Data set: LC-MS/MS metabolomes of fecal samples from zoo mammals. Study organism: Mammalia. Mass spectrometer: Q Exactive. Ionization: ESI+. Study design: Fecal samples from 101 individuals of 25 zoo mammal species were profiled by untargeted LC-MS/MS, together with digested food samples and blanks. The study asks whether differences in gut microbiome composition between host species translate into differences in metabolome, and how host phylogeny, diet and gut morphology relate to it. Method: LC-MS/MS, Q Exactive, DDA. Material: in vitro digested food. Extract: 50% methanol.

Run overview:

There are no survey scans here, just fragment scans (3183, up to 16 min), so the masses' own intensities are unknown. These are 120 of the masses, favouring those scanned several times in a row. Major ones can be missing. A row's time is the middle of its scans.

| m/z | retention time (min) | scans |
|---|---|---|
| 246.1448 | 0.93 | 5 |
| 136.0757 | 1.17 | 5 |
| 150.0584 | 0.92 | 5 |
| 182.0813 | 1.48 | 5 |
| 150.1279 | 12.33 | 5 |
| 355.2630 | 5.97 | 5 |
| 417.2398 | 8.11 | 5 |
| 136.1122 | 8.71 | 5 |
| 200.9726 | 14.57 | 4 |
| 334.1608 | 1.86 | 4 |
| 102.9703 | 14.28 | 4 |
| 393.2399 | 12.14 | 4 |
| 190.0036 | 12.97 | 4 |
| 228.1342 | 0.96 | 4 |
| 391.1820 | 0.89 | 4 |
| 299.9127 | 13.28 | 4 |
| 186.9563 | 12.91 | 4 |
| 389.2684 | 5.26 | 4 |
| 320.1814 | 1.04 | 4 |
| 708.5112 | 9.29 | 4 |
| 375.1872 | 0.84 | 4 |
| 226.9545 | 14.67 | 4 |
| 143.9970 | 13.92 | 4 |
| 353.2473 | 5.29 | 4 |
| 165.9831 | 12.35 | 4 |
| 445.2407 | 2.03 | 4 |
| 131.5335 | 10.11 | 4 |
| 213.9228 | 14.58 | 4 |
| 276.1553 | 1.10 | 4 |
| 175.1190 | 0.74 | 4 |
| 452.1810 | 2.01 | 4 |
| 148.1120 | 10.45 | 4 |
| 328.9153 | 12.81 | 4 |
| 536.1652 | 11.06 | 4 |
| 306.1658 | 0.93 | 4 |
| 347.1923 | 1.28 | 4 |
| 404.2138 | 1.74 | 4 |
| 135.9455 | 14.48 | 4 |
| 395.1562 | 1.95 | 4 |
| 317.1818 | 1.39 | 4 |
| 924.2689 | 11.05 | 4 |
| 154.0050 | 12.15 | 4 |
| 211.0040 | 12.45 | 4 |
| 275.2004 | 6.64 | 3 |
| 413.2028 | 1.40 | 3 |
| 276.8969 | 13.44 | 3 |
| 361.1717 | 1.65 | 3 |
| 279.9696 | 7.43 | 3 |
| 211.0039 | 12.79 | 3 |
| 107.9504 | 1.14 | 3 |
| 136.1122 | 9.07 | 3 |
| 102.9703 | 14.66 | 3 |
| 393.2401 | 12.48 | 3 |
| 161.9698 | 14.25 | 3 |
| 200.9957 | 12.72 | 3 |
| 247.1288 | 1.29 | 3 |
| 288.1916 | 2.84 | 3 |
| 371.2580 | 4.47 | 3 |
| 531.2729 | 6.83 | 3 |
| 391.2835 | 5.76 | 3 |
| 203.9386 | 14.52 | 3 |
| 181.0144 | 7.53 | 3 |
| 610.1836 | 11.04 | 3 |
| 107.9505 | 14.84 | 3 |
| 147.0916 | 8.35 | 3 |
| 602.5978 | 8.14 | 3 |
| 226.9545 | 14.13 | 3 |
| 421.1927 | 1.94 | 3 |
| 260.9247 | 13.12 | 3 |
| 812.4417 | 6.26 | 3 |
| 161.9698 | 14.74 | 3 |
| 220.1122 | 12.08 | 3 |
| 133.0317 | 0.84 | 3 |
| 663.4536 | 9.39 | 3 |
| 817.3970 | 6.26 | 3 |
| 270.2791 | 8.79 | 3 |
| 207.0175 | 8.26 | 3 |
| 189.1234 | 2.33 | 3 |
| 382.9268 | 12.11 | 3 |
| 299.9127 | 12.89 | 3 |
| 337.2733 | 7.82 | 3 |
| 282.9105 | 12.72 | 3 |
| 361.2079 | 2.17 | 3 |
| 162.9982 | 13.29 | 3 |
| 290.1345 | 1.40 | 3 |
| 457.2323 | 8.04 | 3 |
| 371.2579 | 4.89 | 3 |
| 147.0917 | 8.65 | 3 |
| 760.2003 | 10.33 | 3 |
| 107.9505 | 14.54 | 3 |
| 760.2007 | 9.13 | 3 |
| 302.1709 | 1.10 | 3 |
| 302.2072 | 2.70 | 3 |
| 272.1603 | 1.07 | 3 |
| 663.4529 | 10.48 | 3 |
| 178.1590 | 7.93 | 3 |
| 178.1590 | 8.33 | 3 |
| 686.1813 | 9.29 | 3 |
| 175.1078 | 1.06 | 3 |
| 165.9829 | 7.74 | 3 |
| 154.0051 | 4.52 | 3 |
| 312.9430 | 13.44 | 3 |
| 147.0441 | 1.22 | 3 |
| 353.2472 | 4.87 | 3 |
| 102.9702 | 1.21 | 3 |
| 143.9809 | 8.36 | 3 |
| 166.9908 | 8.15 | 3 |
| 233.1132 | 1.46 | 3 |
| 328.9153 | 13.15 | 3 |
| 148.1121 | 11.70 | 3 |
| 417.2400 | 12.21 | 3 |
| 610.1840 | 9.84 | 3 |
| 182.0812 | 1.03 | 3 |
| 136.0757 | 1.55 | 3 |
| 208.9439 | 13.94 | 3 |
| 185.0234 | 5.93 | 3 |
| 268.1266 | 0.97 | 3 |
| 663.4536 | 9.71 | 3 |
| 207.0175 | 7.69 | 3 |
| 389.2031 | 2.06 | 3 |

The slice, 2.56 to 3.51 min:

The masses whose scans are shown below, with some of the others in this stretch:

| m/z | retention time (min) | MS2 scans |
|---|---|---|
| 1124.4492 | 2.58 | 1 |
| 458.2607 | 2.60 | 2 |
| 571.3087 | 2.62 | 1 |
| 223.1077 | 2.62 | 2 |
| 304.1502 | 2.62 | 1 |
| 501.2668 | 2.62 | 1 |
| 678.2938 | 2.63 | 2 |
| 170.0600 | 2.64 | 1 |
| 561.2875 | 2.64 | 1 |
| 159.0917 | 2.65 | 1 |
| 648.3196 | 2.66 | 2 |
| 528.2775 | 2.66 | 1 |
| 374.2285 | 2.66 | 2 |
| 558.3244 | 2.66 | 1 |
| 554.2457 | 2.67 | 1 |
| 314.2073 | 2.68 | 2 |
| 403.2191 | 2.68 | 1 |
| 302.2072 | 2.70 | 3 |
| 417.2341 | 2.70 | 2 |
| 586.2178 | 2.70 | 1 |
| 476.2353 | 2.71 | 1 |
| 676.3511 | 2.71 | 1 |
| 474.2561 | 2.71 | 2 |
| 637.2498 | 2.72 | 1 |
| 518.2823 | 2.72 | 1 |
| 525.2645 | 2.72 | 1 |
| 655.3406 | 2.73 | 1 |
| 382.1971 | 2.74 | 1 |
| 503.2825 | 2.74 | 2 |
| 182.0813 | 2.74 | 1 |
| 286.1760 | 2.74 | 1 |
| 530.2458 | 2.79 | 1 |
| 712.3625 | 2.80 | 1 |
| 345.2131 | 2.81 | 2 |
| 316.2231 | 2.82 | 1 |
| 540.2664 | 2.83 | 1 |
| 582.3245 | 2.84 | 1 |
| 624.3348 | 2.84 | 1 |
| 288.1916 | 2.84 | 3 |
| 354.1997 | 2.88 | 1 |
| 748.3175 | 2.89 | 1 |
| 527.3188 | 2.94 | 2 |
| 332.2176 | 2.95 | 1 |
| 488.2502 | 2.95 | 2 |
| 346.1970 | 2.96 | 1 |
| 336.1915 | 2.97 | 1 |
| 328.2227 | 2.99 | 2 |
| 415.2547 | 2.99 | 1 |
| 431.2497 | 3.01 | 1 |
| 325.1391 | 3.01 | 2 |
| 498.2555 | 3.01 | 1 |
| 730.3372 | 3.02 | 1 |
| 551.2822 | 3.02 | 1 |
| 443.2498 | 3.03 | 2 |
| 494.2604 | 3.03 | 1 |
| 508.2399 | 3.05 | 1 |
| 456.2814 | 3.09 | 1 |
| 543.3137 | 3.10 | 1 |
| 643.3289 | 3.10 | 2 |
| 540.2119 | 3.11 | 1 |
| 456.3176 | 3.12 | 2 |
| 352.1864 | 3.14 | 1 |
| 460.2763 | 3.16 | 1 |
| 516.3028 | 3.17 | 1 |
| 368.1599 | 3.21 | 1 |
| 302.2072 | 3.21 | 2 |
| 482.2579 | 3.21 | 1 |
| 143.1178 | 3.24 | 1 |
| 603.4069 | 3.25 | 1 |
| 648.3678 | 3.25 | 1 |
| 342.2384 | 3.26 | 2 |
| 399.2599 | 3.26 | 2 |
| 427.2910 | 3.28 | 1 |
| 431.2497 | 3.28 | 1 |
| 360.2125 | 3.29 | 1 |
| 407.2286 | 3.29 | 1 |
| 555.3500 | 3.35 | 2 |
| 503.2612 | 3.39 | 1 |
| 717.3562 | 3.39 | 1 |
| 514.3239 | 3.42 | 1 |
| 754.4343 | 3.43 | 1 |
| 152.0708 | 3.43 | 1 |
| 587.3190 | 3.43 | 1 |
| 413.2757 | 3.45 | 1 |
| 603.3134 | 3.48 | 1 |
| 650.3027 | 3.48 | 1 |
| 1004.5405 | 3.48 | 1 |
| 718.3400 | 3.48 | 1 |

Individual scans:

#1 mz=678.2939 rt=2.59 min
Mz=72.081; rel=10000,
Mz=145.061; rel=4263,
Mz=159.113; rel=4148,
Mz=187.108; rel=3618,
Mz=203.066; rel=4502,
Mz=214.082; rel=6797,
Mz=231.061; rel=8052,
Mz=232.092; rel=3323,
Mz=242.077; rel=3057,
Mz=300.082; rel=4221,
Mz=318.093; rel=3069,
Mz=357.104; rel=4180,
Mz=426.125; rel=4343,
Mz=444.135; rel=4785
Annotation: Ion C26H44N7O14+, likely [M+H]+ of C26H43N7O14; structure open. (p = 0.93).
Peak formulas, by exact mass:
- 318.093 C11H16N3O8+
- 300.082 C11H14N3O7+
- 242.077 C9H12N3O5+
- 232.092 C8H14N3O5+
- 231.061 C8H11N2O6+
- 214.082 C8H12N3O4+
- 203.066 C7H11N2O5+
- 187.108 C8H15N2O3+
- 159.113 C7H15N2O2+
- 145.061 C5H9N2O3+
- 72.081 C4H10N+

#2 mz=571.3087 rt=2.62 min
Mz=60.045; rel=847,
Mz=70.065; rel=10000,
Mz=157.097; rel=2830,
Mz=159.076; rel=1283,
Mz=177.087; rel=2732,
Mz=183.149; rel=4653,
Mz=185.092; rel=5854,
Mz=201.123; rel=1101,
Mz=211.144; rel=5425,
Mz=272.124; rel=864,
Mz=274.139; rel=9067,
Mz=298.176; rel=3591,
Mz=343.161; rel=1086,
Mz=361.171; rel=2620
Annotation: Ion C25H43N6O9+, likely [M+H]+ of C25H42N6O9; structure open. (p = 0.99).
Peak formulas, by exact mass:
- 361.171 C14H25N4O7+
- 343.161 C14H23N4O6+
- 298.176 C14H24N3O4+
- 274.139 C11H20N3O5+
- 272.124 C11H18N3O5+
- 211.144 C11H19N2O2+
- 201.123 C9H17N2O3+
- 185.092 C8H13N2O3+
- 183.149 C10H19N2O+
- 177.087 C6H13N2O4+
- 159.076 C6H11N2O3+
- 157.097 C7H13N2O2+
- 70.065 C4H8N+
- 60.045 C2H6NO+

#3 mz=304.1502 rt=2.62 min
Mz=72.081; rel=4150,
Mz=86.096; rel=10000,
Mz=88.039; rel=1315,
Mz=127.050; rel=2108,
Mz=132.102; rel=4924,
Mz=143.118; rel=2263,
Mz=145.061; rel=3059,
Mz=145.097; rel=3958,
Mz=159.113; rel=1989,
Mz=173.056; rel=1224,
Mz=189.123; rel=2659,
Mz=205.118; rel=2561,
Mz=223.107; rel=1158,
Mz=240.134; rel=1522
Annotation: Ion C12H22N3O6+, likely [M+H]+ of C12H21N3O6; structure open. (p = 0.99).
Peak formulas, by exact mass:
- 240.134 C11H18N3O3+ (loss of CH2O2 + H2O)
- 223.107 C11H15N2O3+
- 205.118 C8H17N2O4+ (loss of C4H5NO2)
- 189.123 C8H17N2O3+
- 173.056 C6H9N2O4+
- 159.113 C7H15N2O2+
- 145.097 C6H13N2O2+
- 145.061 C5H9N2O3+
- 143.118 C7H15N2O+
- 132.102 C6H14NO2+
- 127.050 C5H7N2O2+
- 88.039 C3H6NO2+
- 86.096 C5H12N+
- 72.081 C4H10N+
Structure candidates for C12H21N3O6 [M+H]+, most likely first:
- Asp-Gly-Ile, CCC(C)C(NC(=O)CNC(=O)C(N)CC(=O)O)C(=O)O (0.06)
- Asp-Gly-Leu, CC(C)CC(NC(=O)CNC(=O)C(N)CC(=O)O)C(=O)O (0.05)
- other (0.89)

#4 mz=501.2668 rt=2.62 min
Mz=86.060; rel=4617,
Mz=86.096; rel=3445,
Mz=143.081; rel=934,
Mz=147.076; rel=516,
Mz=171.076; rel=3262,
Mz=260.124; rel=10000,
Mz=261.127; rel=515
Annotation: Ion formula C21H37N6O8+; adduct and structure open. (p = 0.96).
Peak formulas, by exact mass:
- 260.124 C10H18N3O5+
- 171.076 C7H11N2O3+
- 147.076 C5H11N2O3+
- 143.081 C6H11N2O2+
- 86.096 C5H12N+
- 86.060 C4H8NO+

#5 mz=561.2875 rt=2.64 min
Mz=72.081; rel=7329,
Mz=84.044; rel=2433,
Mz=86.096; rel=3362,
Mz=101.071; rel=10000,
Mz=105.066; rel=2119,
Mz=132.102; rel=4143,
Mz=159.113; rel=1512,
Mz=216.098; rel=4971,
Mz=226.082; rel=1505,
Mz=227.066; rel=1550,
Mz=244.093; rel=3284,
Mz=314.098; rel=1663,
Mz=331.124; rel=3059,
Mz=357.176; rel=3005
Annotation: Ion C23H41N6O10+, likely [M+H]+ of C23H40N6O10; structure open. (p = 1.00). Class: Carboxylic acids and derivatives.
Peak formulas, by exact mass:
- 357.176 C15H25N4O6+
- 331.124 C12H19N4O7+
- 314.098 C12H16N3O7+
- 244.093 C9H14N3O5+
- 227.066 C9H11N2O5+
- 226.082 C9H12N3O4+
- 216.098 C8H14N3O4+
- 159.113 C7H15N2O2+
- 132.102 C6H14NO2+
- 105.066 C3H9N2O2+
- 101.071 C4H9N2O+
- 86.096 C5H12N+
- 84.044 C4H6NO+
- 72.081 C4H10N+

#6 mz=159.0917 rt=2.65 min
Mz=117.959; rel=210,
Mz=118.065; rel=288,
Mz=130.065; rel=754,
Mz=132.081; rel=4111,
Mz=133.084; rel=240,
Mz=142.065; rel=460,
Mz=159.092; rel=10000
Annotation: Ion formula C10H11N2+; adduct and structure open. May be an in-source fragment. (p = 1.00).
Peak formulas, by exact mass:
- 159.092 C10H11N2+ precursor
- 142.065 C10H8N+ (loss of NH3)
- 132.081 C9H10N+ (loss of HCN)
- 130.065 C9H8N+ (loss of CH3N)
- 118.065 C8H8N+ (loss of C2H3N)

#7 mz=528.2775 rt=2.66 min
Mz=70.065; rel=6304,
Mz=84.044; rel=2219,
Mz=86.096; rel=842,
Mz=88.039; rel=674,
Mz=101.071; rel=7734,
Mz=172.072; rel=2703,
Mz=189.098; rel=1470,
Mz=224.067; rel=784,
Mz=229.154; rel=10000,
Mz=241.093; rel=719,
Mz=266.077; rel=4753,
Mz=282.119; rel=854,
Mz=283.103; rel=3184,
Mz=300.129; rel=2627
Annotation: Ion C22H38N7O8+, likely [M+H]+ of C22H37N7O8; structure open. (p = 1.00). Class: Polypeptides.
Peak formulas, by exact mass:
- 300.129 C11H18N5O5+
- 283.103 C11H15N4O5+
- 282.119 C11H16N5O4+
- 266.077 C11H12N3O5+
- 241.093 C9H13N4O4+
- 229.154 C11H21N2O3+
- 224.067 C9H10N3O4+
- 189.098 C6H13N4O3+
- 172.072 C6H10N3O3+
- 101.071 C4H9N2O+
- 88.039 C3H6NO2+
- 86.096 C5H12N+
- 84.044 C4H6NO+
- 70.065 C4H8N+

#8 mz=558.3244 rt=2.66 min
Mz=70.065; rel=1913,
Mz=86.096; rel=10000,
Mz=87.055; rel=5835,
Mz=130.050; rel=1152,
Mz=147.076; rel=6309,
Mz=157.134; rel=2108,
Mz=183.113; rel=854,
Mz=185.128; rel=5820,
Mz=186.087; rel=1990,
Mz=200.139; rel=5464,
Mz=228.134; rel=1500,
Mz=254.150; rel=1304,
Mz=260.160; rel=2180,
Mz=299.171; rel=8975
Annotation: Ion C24H44N7O8+, likely [M+H]+ of C24H43N7O8; structure open. (p = 1.00).
Peak formulas, by exact mass:
- 299.171 C13H23N4O4+
- 260.160 C11H22N3O4+
- 254.150 C12H20N3O3+
- 228.134 C10H18N3O3+
- 200.139 C9H18N3O2+
- 186.087 C7H12N3O3+
- 185.128 C9H17N2O2+
- 183.113 C9H15N2O2+
- 157.134 C8H17N2O+
- 147.076 C5H11N2O3+
- 130.050 C5H8NO3+
- 87.055 C3H7N2O+
- 86.096 C5H12N+
- 70.065 C4H8N+

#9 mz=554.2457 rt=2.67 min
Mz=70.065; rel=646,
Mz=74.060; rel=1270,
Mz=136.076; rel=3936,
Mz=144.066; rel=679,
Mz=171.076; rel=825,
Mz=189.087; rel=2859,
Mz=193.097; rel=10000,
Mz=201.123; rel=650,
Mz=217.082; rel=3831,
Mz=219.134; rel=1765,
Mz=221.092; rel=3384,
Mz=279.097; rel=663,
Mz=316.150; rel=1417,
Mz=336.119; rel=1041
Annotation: Ion C24H36N5O10+, likely [M+H]+ of C24H35N5O10; structure open. (p = 0.99). Class: Polypeptides.
Peak formulas, by exact mass:
- 336.119 C15H18N3O6+
- 316.150 C13H22N3O6+
- 279.097 C13H15N2O5+
- 221.092 C11H13N2O3+
- 219.134 C9H19N2O4+
- 217.082 C8H13N2O5+
- 201.123 C9H17N2O3+
- 193.097 C10H13N2O2+
- 189.087 C7H13N2O4+
- 171.076 C7H11N2O3+
- 144.066 C6H10NO3+
- 136.076 C8H10NO+
- 74.060 C3H8NO+
- 70.065 C4H8N+
Structure candidates for C24H35N5O10 [M+H]+, most likely first:
- CC(C)C(NC(=O)C(NC(=O)C(CC(=O)O)NC(=O)C(Cc1ccc(O)cc1)NC(=O)CN)C(C)O)C(=O)O (in silico) (0.19)
- other (0.81)

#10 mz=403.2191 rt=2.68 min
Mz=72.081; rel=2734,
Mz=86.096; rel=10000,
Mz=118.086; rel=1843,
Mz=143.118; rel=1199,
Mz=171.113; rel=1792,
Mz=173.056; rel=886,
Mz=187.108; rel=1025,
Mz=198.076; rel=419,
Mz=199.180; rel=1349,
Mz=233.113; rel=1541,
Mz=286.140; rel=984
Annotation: Ion C17H31N4O7+, likely [M+H]+ of C17H30N4O7; structure open. (p = 1.00). Class: Polypeptides.
Peak formulas, by exact mass:
- 286.140 C12H20N3O5+
- 233.113 C9H17N2O5+
- 199.180 C11H23N2O+
- 198.076 C9H12NO4+
- 187.108 C8H15N2O3+
- 173.056 C6H9N2O4+
- 171.113 C8H15N2O2+
- 143.118 C7H15N2O+
- 118.086 C5H12NO2+
- 86.096 C5H12N+
- 72.081 C4H10N+
Structure candidates for C17H30N4O7 [M+H]+, most likely first:
- CC(C)CC(N)C(=O)NCC(=O)NC(CC(=O)O)C(=O)NC(C(=O)O)C(C)C (in silico) (0.17)
- other (0.83)

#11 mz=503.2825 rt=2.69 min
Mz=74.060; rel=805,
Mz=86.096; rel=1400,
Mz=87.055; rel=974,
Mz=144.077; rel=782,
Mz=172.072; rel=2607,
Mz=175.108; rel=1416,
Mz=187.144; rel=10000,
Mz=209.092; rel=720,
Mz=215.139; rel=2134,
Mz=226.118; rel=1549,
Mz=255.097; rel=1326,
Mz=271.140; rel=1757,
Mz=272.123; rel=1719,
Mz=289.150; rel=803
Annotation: Ion C21H39N6O8+, likely [M+H]+ of C21H38N6O8; structure open. (p = 0.96).
Peak formulas, by exact mass:
- 289.150 C11H21N4O5+
- 272.123 C11H18N3O5+
- 271.140 C11H19N4O4+
- 255.097 C11H15N2O5+
- 226.118 C10H16N3O3+
- 215.139 C10H19N2O3+
- 209.092 C10H13N2O3+
- 187.144 C9H19N2O2+
- 175.108 C7H15N2O3+
- 172.072 C6H10N3O3+
- 144.077 C5H10N3O2+
- 87.055 C3H7N2O+
- 86.096 C5H12N+
- 74.060 C3H8NO+
Structure candidates for C21H38N6O8 [M+H]+, most likely first:
- CC(C)CC(NC(=O)C(N)C(C)O)C(=O)NC(CC(N)=O)C(=O)NCC(=O)NC(C(=O)O)C(C)C (in silico) (0.11)
- other (0.89)

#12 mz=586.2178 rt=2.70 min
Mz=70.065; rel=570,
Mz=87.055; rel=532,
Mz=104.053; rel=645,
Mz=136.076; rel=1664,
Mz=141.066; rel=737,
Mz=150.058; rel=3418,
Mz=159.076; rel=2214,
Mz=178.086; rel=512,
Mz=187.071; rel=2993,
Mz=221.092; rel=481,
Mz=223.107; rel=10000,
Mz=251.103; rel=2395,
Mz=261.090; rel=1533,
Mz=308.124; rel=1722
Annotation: Ion formula C24H36N5O10S+; adduct and structure open. (p = 0.97).
Peak formulas, by exact mass:
- 308.124 C14H18N3O5+
- 251.103 C12H15N2O4+
- 223.107 C11H15N2O3+
- 221.092 C11H13N2O3+
- 187.071 C7H11N2O4+
- 178.086 C10H12NO2+
- 159.076 C6H11N2O3+
- 150.058 C5H12NO2S+
- 141.066 C6H9N2O2+
- 136.076 C8H10NO+
- 104.053 C4H10NS+
- 87.055 C3H7N2O+
- 70.065 C4H8N+

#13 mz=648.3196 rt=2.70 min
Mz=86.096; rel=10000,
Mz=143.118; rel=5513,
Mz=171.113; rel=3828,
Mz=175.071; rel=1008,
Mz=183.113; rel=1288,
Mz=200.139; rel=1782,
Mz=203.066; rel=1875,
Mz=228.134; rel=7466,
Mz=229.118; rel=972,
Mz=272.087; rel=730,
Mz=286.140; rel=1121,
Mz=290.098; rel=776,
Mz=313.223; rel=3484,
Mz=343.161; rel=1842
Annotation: Ion C26H46N7O12+, likely [M+H]+ of C26H45N7O12; structure open. (p = 0.99).
Peak formulas, by exact mass:
- 343.161 C14H23N4O6+
- 313.223 C15H29N4O3+
- 290.098 C10H16N3O7+
- 286.140 C12H20N3O5+
- 272.087 C10H14N3O6+
- 229.118 C10H17N2O4+
- 228.134 C10H18N3O3+
- 203.066 C7H11N2O5+
- 200.139 C9H18N3O2+
- 183.113 C9H15N2O2+
- 175.071 C6H11N2O4+
- 171.113 C8H15N2O2+
- 143.118 C7H15N2O+
- 86.096 C5H12N+

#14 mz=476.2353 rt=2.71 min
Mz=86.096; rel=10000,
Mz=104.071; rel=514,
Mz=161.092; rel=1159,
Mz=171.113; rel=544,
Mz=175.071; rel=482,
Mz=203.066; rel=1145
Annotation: Ion formula C19H34N5O9+; adduct and structure open. (p = 0.94).
Peak formulas, by exact mass:
- 203.066 C7H11N2O5+
- 175.071 C6H11N2O4+
- 171.113 C8H15N2O2+
- 161.092 C6H13N2O3+
- 104.071 C4H10NO2+
- 86.096 C5H12N+

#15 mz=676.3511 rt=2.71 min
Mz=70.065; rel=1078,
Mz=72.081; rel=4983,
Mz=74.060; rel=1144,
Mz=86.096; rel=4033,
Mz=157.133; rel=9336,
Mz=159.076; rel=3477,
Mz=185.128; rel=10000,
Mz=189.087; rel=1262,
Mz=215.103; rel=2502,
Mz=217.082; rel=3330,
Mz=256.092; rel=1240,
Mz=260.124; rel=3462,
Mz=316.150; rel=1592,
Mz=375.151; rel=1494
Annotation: Ion C28H50N7O12+, likely [M+H]+ of C28H49N7O12; structure open. (p = 0.97).
Peak formulas, by exact mass:
- 375.151 C14H23N4O8+
- 316.150 C13H22N3O6+
- 260.124 C10H18N3O5+
- 256.092 C10H14N3O5+
- 217.082 C8H13N2O5+
- 215.103 C9H15N2O4+
- 189.087 C7H13N2O4+
- 185.128 C9H17N2O2+
- 159.076 C6H11N2O3+
- 157.133 C8H17N2O+
- 86.096 C5H12N+
- 74.060 C3H8NO+
- 72.081 C4H10N+
- 70.065 C4H8N+

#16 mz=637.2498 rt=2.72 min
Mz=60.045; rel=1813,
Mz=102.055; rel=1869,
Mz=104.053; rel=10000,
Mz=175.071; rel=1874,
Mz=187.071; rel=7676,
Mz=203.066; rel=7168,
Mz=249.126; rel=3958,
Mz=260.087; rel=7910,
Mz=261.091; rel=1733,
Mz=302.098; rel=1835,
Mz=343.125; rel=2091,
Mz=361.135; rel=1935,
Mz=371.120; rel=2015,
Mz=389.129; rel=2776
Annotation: Ion C24H41N6O12S+, likely [M+H]+ of C24H40N6O12S; structure open. (p = 0.97).
Peak formulas, by exact mass:
- 389.129 C14H21N4O9+
- 371.120 C14H19N4O8+
- 343.125 C13H19N4O7+
- 302.098 C11H16N3O7+
- 260.087 C9H14N3O6+
- 203.066 C7H11N2O5+
- 187.071 C7H11N2O4+
- 175.071 C6H11N2O4+
- 104.053 C4H10NS+
- 102.055 C4H8NO2+
- 60.045 C2H6NO+

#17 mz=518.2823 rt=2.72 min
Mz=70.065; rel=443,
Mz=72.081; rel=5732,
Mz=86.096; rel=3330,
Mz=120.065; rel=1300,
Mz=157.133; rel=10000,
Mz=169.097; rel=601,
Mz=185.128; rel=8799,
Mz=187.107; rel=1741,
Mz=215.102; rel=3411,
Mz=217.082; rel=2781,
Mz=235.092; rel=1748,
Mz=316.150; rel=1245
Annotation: Ion C22H40N5O9+, likely [M+H]+ of C22H39N5O9; structure open. (p = 1.00). Class: Polypeptides.
Peak formulas, by exact mass:
- 316.150 C13H22N3O6+
- 235.092 C8H15N2O6+
- 217.082 C8H13N2O5+
- 215.102 C9H15N2O4+
- 187.107 C8H15N2O3+
- 185.128 C9H17N2O2+
- 169.097 C8H13N2O2+
- 157.133 C8H17N2O+
- 120.065 C4H10NO3+
- 86.096 C5H12N+
- 72.081 C4H10N+
- 70.065 C4H8N+
Structure candidates for C22H39N5O9 [M+H]+, most likely first:
- CC(C)CC(NC(=O)C(C)N)C(=O)NC(C(=O)NC(CC(=O)O)C(=O)NC(C(=O)O)C(C)O)C(C)C (in silico) (0.17)
- other (0.83)

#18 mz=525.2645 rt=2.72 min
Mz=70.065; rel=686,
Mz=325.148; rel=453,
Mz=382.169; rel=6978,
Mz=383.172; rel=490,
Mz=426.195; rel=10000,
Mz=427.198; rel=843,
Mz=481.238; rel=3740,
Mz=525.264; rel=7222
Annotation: Elutes with scan 11, and the two masses fit one molecule, C21H38N6O8, as [M+H]+ there and [M+Na]+ here. So this ion is probably C21H38N6NaO8+.
Peak formulas, by exact mass:
- 525.264 C21H38N6NaO8+ precursor
- 481.238 C19H34N6NaO7+ (loss of C2H4O)
- 426.195 C16H29N5NaO7+ (loss of C5H9NO)
- 382.169 C14H25N5NaO6+
- 325.148 C12H22N4NaO5+
- 70.065 C4H8N+

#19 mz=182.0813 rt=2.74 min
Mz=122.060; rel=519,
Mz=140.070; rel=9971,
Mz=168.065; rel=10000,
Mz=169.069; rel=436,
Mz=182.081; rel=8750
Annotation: Ion C9H12NO3+, likely [M+H]+ of C9H11NO3; structure open. (p = 0.93).
Peak formulas, by exact mass:
- 182.081 C9H12NO3+ precursor
- 168.065 C8H10NO3+ (loss of CH2)
- 140.070 C7H10NO2+ (loss of C2H2O)
- 122.060 C7H8NO+ (loss of C2H4O2)

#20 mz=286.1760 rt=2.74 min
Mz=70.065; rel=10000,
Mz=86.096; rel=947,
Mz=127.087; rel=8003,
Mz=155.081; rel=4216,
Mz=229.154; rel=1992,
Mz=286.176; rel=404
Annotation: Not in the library, but it fragments like diprotin A (CCC(C)C(N)C(=O)N1CCCC1C(=O)NC(C(=O)O)C(C)CC) offset by -56.0626 = -C4H8. That gives C13H23N3O4 ([M+H]+). The link is tentative.
Peak formulas, by exact mass:
- 286.176 C13H24N3O4+ precursor
- 229.154 C11H21N2O3+ (loss of C2H3NO)
- 155.081 C7H11N2O2+
- 127.087 C6H11N2O+
- 86.096 C5H12N+
- 70.065 C4H8N+

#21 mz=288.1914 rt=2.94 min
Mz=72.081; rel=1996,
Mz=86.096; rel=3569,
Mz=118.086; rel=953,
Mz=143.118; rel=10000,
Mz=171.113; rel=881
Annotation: Ion C13H26N3O4+, likely [M+H]+ of C13H25N3O4; structure open. (p = 1.00).
Peak formulas, by exact mass:
- 171.113 C8H15N2O2+
- 143.118 C7H15N2O+
- 118.086 C5H12NO2+
- 86.096 C5H12N+
- 72.081 C4H10N+
Structure candidates for C13H25N3O4 [M+H]+, most likely first:
- Gly-Ile-Val, CCC(C)C(NC(=O)CN)C(=O)NC(C(=O)O)C(C)C (0.23)
- Gly-Leu-Val, CC(C)CC(NC(=O)CN)C(=O)NC(C(=O)O)C(C)C (0.07)
- other (0.70)

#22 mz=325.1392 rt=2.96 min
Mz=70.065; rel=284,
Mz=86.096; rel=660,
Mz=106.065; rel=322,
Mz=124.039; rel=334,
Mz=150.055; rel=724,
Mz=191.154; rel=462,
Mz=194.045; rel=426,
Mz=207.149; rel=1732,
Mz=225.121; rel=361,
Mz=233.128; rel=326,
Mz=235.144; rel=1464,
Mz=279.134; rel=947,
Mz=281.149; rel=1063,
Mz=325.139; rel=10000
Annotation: Ion C15H21N2O6+, likely [M+H]+ of C15H20N2O6; structure open. (p = 0.97). Class: Carboxylic acids and derivatives.
Peak formulas, by exact mass:
- 325.139 C15H21N2O6+ precursor
- 281.149 C14H21N2O4+ (loss of CO2)
- 279.134 C14H19N2O4+ (loss of CH2O2)
- 235.144 C13H19N2O2+ (loss of C2H2O4)
- 233.128 C13H17N2O2+ (loss of C2H4O4)
- 207.149 C12H19N2O+
- 194.045 C9H8NO4+
- 191.154 C12H19N2+
- 150.055 C8H8NO2+
- 124.039 C6H6NO2+
- 106.065 C7H8N+
- 86.096 C5H12N+
- 70.065 C4H8N+
Structure candidates for C15H20N2O6 [M+H]+, most likely first:
- CCC(C)C(N=CC=C1C=C(C(=O)O)NC(C(=O)O)C1)C(=O)O (0.24)
- CC(C)CC(N=CC=C1C=C(C(=O)O)NC(C(=O)O)C1)C(=O)O (0.16)
- CCCCC(N=CC=C1C=C(C(=O)O)NC(C(=O)O)C1)C(=O)O (0.05)
- other (0.55)

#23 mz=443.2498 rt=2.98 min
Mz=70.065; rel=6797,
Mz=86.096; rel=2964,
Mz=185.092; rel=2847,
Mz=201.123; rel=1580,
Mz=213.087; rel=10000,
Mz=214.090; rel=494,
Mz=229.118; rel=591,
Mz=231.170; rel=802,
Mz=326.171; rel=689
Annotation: Ion C20H35N4O7+, likely [M+H]+ of C20H34N4O7; structure open. (p = 1.00).
Peak formulas, by exact mass:
- 326.171 C15H24N3O5+
- 231.170 C11H23N2O3+
- 229.118 C10H17N2O4+
- 213.087 C9H13N2O4+
- 201.123 C9H17N2O3+
- 185.092 C8H13N2O3+
- 86.096 C5H12N+
- 70.065 C4H8N+
Structure candidates for C20H34N4O7 [M+H]+, most likely first:
- CC(C)CC(NC(=O)C(CC(=O)O)NC(=O)C1CCCN1)C(=O)NC(C(=O)O)C(C)C (in silico) (0.06)
- CCC(C)C(NC(=O)C(CC(=O)O)NC(=O)C1CCCN1)C(=O)NC(C(=O)O)C(C)C (in silico) (0.04)
- other (0.90)

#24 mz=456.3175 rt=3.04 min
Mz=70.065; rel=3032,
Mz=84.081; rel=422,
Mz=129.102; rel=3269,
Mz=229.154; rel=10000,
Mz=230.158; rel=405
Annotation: Ion formula C22H42N5O5+; adduct and structure open. (p = 0.99). Class: Carboxylic acids and derivatives.
Peak formulas, by exact mass:
- 229.154 C11H21N2O3+
- 129.102 C6H13N2O+
- 84.081 C5H10N+
- 70.065 C4H8N+

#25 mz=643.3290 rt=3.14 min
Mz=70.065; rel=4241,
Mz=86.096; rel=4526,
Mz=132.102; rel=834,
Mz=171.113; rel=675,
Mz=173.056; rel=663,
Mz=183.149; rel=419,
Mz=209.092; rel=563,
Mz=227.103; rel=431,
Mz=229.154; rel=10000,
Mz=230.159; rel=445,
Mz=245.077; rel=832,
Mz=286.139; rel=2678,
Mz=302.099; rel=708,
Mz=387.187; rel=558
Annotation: Ion C28H47N6O11+, likely [M+H]+ of C28H46N6O11; structure open. (p = 0.94).
Peak formulas, by exact mass:
- 387.187 C16H27N4O7+
- 302.099 C11H16N3O7+
- 286.139 C12H20N3O5+
- 229.154 C11H21N2O3+
- 227.103 C10H15N2O4+
- 209.092 C10H13N2O3+
- 183.149 C10H19N2O+
- 173.056 C6H9N2O4+
- 171.113 C8H15N2O2+
- 132.102 C6H14NO2+
- 86.096 C5H12N+
- 70.065 C4H8N+

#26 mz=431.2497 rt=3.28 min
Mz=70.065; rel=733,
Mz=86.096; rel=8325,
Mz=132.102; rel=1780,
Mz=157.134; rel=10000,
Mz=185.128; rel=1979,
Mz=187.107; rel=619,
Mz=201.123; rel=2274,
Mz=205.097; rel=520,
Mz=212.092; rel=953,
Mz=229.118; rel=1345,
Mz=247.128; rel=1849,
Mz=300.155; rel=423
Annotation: Ion C19H35N4O7+, likely [M+H]+ of C19H34N4O7; structure open. (p = 0.97).
Peak formulas, by exact mass:
- 300.155 C13H22N3O5+
- 247.128 C10H19N2O5+
- 229.118 C10H17N2O4+
- 212.092 C10H14NO4+
- 205.097 C11H13N2O2+
- 201.123 C9H17N2O3+
- 187.107 C8H15N2O3+
- 185.128 C9H17N2O2+
- 157.134 C8H17N2O+
- 132.102 C6H14NO2+
- 86.096 C5H12N+
- 70.065 C4H8N+

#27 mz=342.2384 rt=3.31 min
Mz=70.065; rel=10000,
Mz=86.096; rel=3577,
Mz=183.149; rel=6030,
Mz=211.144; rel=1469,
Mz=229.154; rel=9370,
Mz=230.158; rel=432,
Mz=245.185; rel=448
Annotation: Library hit: diprotin A; C17H31N3O4; [M+H]+; CCC(C)C(N)C(=O)N1CCCC1C(=O)NC(C(=O)O)C(C)CC. Regioisomers cannot be ruled out by MS2.
Peak formulas, by exact mass:
- 229.154 C11H21N2O3+
- 211.144 C11H19N2O2+
- 183.149 C10H19N2O+
- 86.096 C5H12N+
- 70.065 C4H8N+

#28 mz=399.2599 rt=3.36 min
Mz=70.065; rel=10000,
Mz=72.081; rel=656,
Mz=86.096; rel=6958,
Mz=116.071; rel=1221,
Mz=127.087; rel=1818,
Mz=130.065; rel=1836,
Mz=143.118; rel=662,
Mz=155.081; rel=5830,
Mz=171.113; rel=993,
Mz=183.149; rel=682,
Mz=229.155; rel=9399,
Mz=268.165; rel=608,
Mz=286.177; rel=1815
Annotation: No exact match. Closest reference: diprotin A, CCC(C)C(N)C(=O)N1CCCC1C(=O)NC(C(=O)O)C(C)CC ([M+H]+ 342.2387), shifted by +57.0215 (+C2H3NO). Ion C19H35N4O5+, neutral C19H34N4O5. The formula is firmer than the structure.
Peak formulas, by exact mass:
- 286.177 C13H24N3O4+
- 268.165 C13H22N3O3+
- 229.155 C11H21N2O3+
- 183.149 C10H19N2O+
- 155.081 C7H11N2O2+
- 143.118 C7H15N2O+
- 127.087 C6H11N2O+
- 116.071 C5H10NO2+
- 86.096 C5H12N+
- 72.081 C4H10N+
- 70.065 C4H8N+

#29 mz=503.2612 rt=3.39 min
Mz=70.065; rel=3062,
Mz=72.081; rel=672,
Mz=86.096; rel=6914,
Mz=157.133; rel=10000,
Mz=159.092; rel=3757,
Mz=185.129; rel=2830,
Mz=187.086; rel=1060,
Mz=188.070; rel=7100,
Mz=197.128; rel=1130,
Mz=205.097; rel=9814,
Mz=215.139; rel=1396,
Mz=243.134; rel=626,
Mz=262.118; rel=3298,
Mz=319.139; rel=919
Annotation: Ion C24H35N6O6+, likely [M+H]+ of C24H34N6O6; structure open. (p = 0.80). Class: Polypeptides.
Peak formulas, by exact mass:
- 319.139 C15H19N4O4+
- 262.118 C13H16N3O3+
- 243.134 C11H19N2O4+
- 215.139 C10H19N2O3+
- 205.097 C11H13N2O2+
- 197.128 C10H17N2O2+
- 188.070 C11H10NO2+
- 187.086 C11H11N2O+
- 185.129 C9H17N2O2+
- 159.092 C10H11N2+
- 157.133 C8H17N2O+
- 86.096 C5H12N+
- 72.081 C4H10N+
- 70.065 C4H8N+
Structure candidates for C24H34N6O6 [M+H]+, most likely first:
- CC(C)CC(N)C(=O)NC(C)C(=O)NCC(=O)NCC(=O)NC(Cc1c[nH]c2ccccc12)C(=O)O (0.14)
- other (0.86)

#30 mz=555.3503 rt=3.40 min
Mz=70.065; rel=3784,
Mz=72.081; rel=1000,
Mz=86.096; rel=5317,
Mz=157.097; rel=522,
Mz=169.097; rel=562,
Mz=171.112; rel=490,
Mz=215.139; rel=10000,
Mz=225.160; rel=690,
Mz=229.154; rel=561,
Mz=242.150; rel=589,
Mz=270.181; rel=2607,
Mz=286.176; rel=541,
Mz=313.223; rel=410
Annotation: Ion C26H47N6O7+, likely [M+H]+ of C26H46N6O7; structure open. (p = 0.99).
Peak formulas, by exact mass:
- 313.223 C15H29N4O3+
- 286.176 C13H24N3O4+
- 270.181 C13H24N3O3+
- 242.150 C11H20N3O3+
- 229.154 C11H21N2O3+
- 225.160 C12H21N2O2+
- 215.139 C10H19N2O3+
- 171.112 C8H15N2O2+
- 169.097 C8H13N2O2+
- 157.097 C7H13N2O2+
- 86.096 C5H12N+
- 72.081 C4H10N+
- 70.065 C4H8N+

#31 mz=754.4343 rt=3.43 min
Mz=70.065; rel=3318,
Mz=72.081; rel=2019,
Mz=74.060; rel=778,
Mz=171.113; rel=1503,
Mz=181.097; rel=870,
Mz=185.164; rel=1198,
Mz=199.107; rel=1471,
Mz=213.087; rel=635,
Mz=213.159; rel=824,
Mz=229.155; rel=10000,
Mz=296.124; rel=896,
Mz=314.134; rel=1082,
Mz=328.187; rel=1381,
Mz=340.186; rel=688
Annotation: Ion C35H60N7O11+, likely [M+H]+ of C35H59N7O11; structure open. (p = 0.97).
Peak formulas, by exact mass:
- 340.186 C16H26N3O5+
- 328.187 C15H26N3O5+
- 314.134 C13H20N3O6+
- 296.124 C13H18N3O5+
- 229.155 C11H21N2O3+
- 213.159 C11H21N2O2+
- 213.087 C9H13N2O4+
- 199.107 C9H15N2O3+
- 185.164 C10H21N2O+
- 181.097 C9H13N2O2+
- 171.113 C8H15N2O2+
- 74.060 C3H8NO+
- 72.081 C4H10N+
- 70.065 C4H8N+

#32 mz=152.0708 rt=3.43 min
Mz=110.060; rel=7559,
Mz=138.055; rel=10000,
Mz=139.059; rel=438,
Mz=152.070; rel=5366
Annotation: Ion C8H10NO2+, likely [M+H]+ of C8H9NO2; structure open. (p = 0.90).
Peak formulas, by exact mass:
- 152.070 C8H10NO2+ precursor
- 138.055 C7H8NO2+ (loss of CH2)
- 110.060 C6H8NO+ (loss of C2H2O)
Structure candidates for C8H9NO2 [M+H]+, most likely first:
- methyl 6-methylpyridine-2-carboxylate, COC(=O)c1cccc(C)n1 (0.12)
- methyl 4-methylpyridine-2-carboxylate, COC(=O)c1cc(C)ccn1 (0.05)
- methyl 5-methylpyridine-2-carboxylate, COC(=O)c1ccc(C)cn1 (0.04)
- other (0.79)

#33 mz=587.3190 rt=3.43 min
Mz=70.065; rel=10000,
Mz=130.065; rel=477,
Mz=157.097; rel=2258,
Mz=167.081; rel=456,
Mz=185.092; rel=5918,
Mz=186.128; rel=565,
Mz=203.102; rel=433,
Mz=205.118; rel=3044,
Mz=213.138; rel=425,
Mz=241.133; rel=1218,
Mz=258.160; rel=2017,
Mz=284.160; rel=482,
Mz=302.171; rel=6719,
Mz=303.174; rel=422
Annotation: Ion formula C29H43N6O7+; adduct and structure open. (p = 0.98). Class: Polypeptides.
Peak formulas, by exact mass:
- 302.171 C13H24N3O5+
- 284.160 C13H22N3O4+
- 258.160 C15H20N3O+
- 241.133 C15H17N2O+
- 213.138 C14H17N2+
- 205.118 C8H17N2O4+
- 203.102 C8H15N2O4+
- 186.128 C13H16N+
- 185.092 C8H13N2O3+
- 167.081 C8H11N2O2+
- 157.097 C7H13N2O2+
- 130.065 C9H8N+
- 70.065 C4H8N+

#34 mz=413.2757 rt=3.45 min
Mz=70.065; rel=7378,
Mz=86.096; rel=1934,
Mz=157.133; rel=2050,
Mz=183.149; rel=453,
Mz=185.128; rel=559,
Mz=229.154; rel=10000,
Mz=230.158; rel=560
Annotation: Ion C20H37N4O5+, likely [M+H]+ of C20H36N4O5; structure open. (p = 0.99). Class: Polypeptides.
Peak formulas, by exact mass:
- 229.154 C11H21N2O3+
- 185.128 C9H17N2O2+
- 183.149 C10H19N2O+
- 157.133 C8H17N2O+
- 86.096 C5H12N+
- 70.065 C4H8N+

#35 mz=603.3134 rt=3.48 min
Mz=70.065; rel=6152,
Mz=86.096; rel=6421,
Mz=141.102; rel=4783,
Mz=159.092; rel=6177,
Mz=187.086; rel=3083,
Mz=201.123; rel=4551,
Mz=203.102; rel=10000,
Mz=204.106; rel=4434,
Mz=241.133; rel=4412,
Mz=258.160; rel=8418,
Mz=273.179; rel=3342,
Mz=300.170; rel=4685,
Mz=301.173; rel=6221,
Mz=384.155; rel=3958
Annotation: Ion C29H43N6O8+, likely [M+H]+ of C29H42N6O8; structure open. (p = 0.99).
Peak formulas, by exact mass:
- 384.155 C20H22N3O5+
- 300.170 C17H22N3O2+
- 258.160 C15H20N3O+
- 241.133 C15H17N2O+
- 203.102 C8H15N2O4+
- 201.123 C9H17N2O3+
- 187.086 C11H11N2O+
- 159.092 C10H11N2+
- 141.102 C7H13N2O+
- 86.096 C5H12N+
- 70.065 C4H8N+

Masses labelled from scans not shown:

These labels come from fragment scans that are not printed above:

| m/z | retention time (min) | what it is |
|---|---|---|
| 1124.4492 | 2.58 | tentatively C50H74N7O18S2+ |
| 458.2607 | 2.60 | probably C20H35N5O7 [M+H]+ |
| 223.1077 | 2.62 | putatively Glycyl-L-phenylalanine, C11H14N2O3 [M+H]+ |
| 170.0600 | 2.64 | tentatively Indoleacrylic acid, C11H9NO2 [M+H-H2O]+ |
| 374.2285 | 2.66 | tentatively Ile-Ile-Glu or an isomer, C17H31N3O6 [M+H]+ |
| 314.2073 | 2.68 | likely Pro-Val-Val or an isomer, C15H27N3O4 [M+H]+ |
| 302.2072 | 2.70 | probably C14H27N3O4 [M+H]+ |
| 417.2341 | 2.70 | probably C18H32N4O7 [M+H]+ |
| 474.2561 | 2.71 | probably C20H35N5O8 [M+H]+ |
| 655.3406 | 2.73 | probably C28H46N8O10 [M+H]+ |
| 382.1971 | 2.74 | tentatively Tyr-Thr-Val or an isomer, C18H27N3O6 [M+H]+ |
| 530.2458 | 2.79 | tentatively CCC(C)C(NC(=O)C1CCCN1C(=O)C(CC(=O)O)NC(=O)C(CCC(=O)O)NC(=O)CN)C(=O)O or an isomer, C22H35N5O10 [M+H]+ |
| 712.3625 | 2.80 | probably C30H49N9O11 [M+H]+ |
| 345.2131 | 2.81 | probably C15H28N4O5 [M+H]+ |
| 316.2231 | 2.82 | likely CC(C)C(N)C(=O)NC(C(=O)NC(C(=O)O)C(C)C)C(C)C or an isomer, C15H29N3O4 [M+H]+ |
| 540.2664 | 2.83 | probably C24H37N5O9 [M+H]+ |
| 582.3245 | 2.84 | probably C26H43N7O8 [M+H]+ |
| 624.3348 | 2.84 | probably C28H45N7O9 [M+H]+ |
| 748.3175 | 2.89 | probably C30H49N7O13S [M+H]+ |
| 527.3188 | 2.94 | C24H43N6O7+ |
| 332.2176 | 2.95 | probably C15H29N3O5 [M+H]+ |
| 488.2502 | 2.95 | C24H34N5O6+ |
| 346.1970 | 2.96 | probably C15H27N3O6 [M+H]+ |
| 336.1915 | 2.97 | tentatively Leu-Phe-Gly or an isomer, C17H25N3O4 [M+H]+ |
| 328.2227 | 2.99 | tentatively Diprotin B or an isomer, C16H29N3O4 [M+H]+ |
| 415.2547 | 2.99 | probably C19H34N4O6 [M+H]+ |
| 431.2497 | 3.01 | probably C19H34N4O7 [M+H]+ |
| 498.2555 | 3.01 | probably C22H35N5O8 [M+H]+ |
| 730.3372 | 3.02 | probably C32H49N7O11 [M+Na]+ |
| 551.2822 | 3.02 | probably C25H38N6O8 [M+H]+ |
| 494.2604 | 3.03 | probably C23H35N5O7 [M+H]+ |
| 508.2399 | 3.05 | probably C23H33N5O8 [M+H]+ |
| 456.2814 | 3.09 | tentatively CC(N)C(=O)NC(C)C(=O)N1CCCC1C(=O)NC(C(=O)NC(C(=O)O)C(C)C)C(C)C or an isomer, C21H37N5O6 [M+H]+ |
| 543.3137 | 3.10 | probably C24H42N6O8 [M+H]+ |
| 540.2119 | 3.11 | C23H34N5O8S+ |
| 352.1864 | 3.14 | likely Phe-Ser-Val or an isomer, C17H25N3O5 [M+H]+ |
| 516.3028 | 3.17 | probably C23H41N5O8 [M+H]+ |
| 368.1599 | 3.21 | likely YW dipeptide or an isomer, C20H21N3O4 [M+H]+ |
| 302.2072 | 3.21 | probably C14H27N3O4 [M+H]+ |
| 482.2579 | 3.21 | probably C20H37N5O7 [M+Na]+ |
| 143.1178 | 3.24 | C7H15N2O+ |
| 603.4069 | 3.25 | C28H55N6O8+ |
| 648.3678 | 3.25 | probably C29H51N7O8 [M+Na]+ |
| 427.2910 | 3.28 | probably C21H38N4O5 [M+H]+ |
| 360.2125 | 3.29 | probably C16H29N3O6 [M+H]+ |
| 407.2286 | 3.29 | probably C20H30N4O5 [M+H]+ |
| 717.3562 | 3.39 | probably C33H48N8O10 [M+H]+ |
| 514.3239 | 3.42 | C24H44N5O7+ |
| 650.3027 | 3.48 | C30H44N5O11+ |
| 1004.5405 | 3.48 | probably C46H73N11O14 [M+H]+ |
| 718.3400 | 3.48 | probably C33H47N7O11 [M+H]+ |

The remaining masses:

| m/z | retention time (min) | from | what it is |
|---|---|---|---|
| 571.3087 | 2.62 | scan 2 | probably C25H42N6O9 [M+H]+ |
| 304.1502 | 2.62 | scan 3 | probably C12H21N3O6 [M+H]+ |
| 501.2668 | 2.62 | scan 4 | C21H37N6O8+ |
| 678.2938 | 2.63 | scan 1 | probably C26H43N7O14 [M+H]+ |
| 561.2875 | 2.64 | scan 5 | probably C23H40N6O10 [M+H]+ |
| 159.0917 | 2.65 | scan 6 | C10H11N2+ |
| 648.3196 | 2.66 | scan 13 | probably C26H45N7O12 [M+H]+ |
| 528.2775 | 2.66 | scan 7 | probably C22H37N7O8 [M+H]+ |
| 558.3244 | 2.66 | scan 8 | probably C24H43N7O8 [M+H]+ |
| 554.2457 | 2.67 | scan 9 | probably C24H35N5O10 [M+H]+ |
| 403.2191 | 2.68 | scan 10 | probably C17H30N4O7 [M+H]+ |
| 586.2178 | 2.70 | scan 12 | C24H36N5O10S+ |
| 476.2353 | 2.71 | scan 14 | C19H34N5O9+ |
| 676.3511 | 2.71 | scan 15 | probably C28H49N7O12 [M+H]+ |
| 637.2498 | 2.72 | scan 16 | probably C24H40N6O12S [M+H]+ |
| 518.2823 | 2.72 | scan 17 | probably C22H39N5O9 [M+H]+ |
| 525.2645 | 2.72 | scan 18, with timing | probably [M+Na]+ of the molecule that gives 503.2825 (C21H38N6O8) |
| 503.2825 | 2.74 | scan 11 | probably C21H38N6O8 [M+H]+ |
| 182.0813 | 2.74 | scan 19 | probably C9H11NO3 [M+H]+ |
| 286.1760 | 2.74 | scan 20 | probably C13H23N3O4 [M+H]+ |
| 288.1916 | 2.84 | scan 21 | probably C13H25N3O4 [M+H]+ |
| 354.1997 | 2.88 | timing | probably [M+Na]+ of the molecule that gives 332.2176 (C15H29N3O5) |
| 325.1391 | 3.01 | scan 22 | probably C15H20N2O6 [M+H]+ |
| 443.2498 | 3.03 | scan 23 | probably C20H34N4O7 [M+H]+ |
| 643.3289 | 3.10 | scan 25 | probably C28H46N6O11 [M+H]+ |
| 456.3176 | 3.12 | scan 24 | C22H42N5O5+ |
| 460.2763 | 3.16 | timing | probably [M+H]+ of the molecule that gives 482.2579 (C20H37N5O7) |
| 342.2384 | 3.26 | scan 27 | putatively diprotin A or an isomer, C17H31N3O4 [M+H]+ |
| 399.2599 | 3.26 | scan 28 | probably C19H34N4O5 [M+H]+ |
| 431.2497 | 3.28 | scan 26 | probably C19H34N4O7 [M+H]+ |
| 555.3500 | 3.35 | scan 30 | probably C26H46N6O7 [M+H]+ |
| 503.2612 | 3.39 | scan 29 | probably C24H34N6O6 [M+H]+ |
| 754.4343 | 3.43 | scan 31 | probably C35H59N7O11 [M+H]+ |
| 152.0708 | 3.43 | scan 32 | probably C8H9NO2 [M+H]+ |
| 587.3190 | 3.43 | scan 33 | C29H43N6O7+ |
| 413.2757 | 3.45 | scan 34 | probably C20H36N4O5 [M+H]+ |
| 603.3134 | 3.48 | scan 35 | probably C29H42N6O8 [M+H]+ |

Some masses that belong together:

- At 2.74 min, 2 masses probably come from one molecule, C21H38N6O8: 503.2825 [M+H]+ and 525.2645 [M+Na]+.
- At 2.95 min, 2 masses probably come from one molecule, C15H29N3O5: 332.2176 [M+H]+ and 354.1997 [M+Na]+.
- At 3.21 min, 2 masses probably come from one molecule, C20H37N5O7: 482.2579 [M+Na]+ and 460.2763 [M+H]+.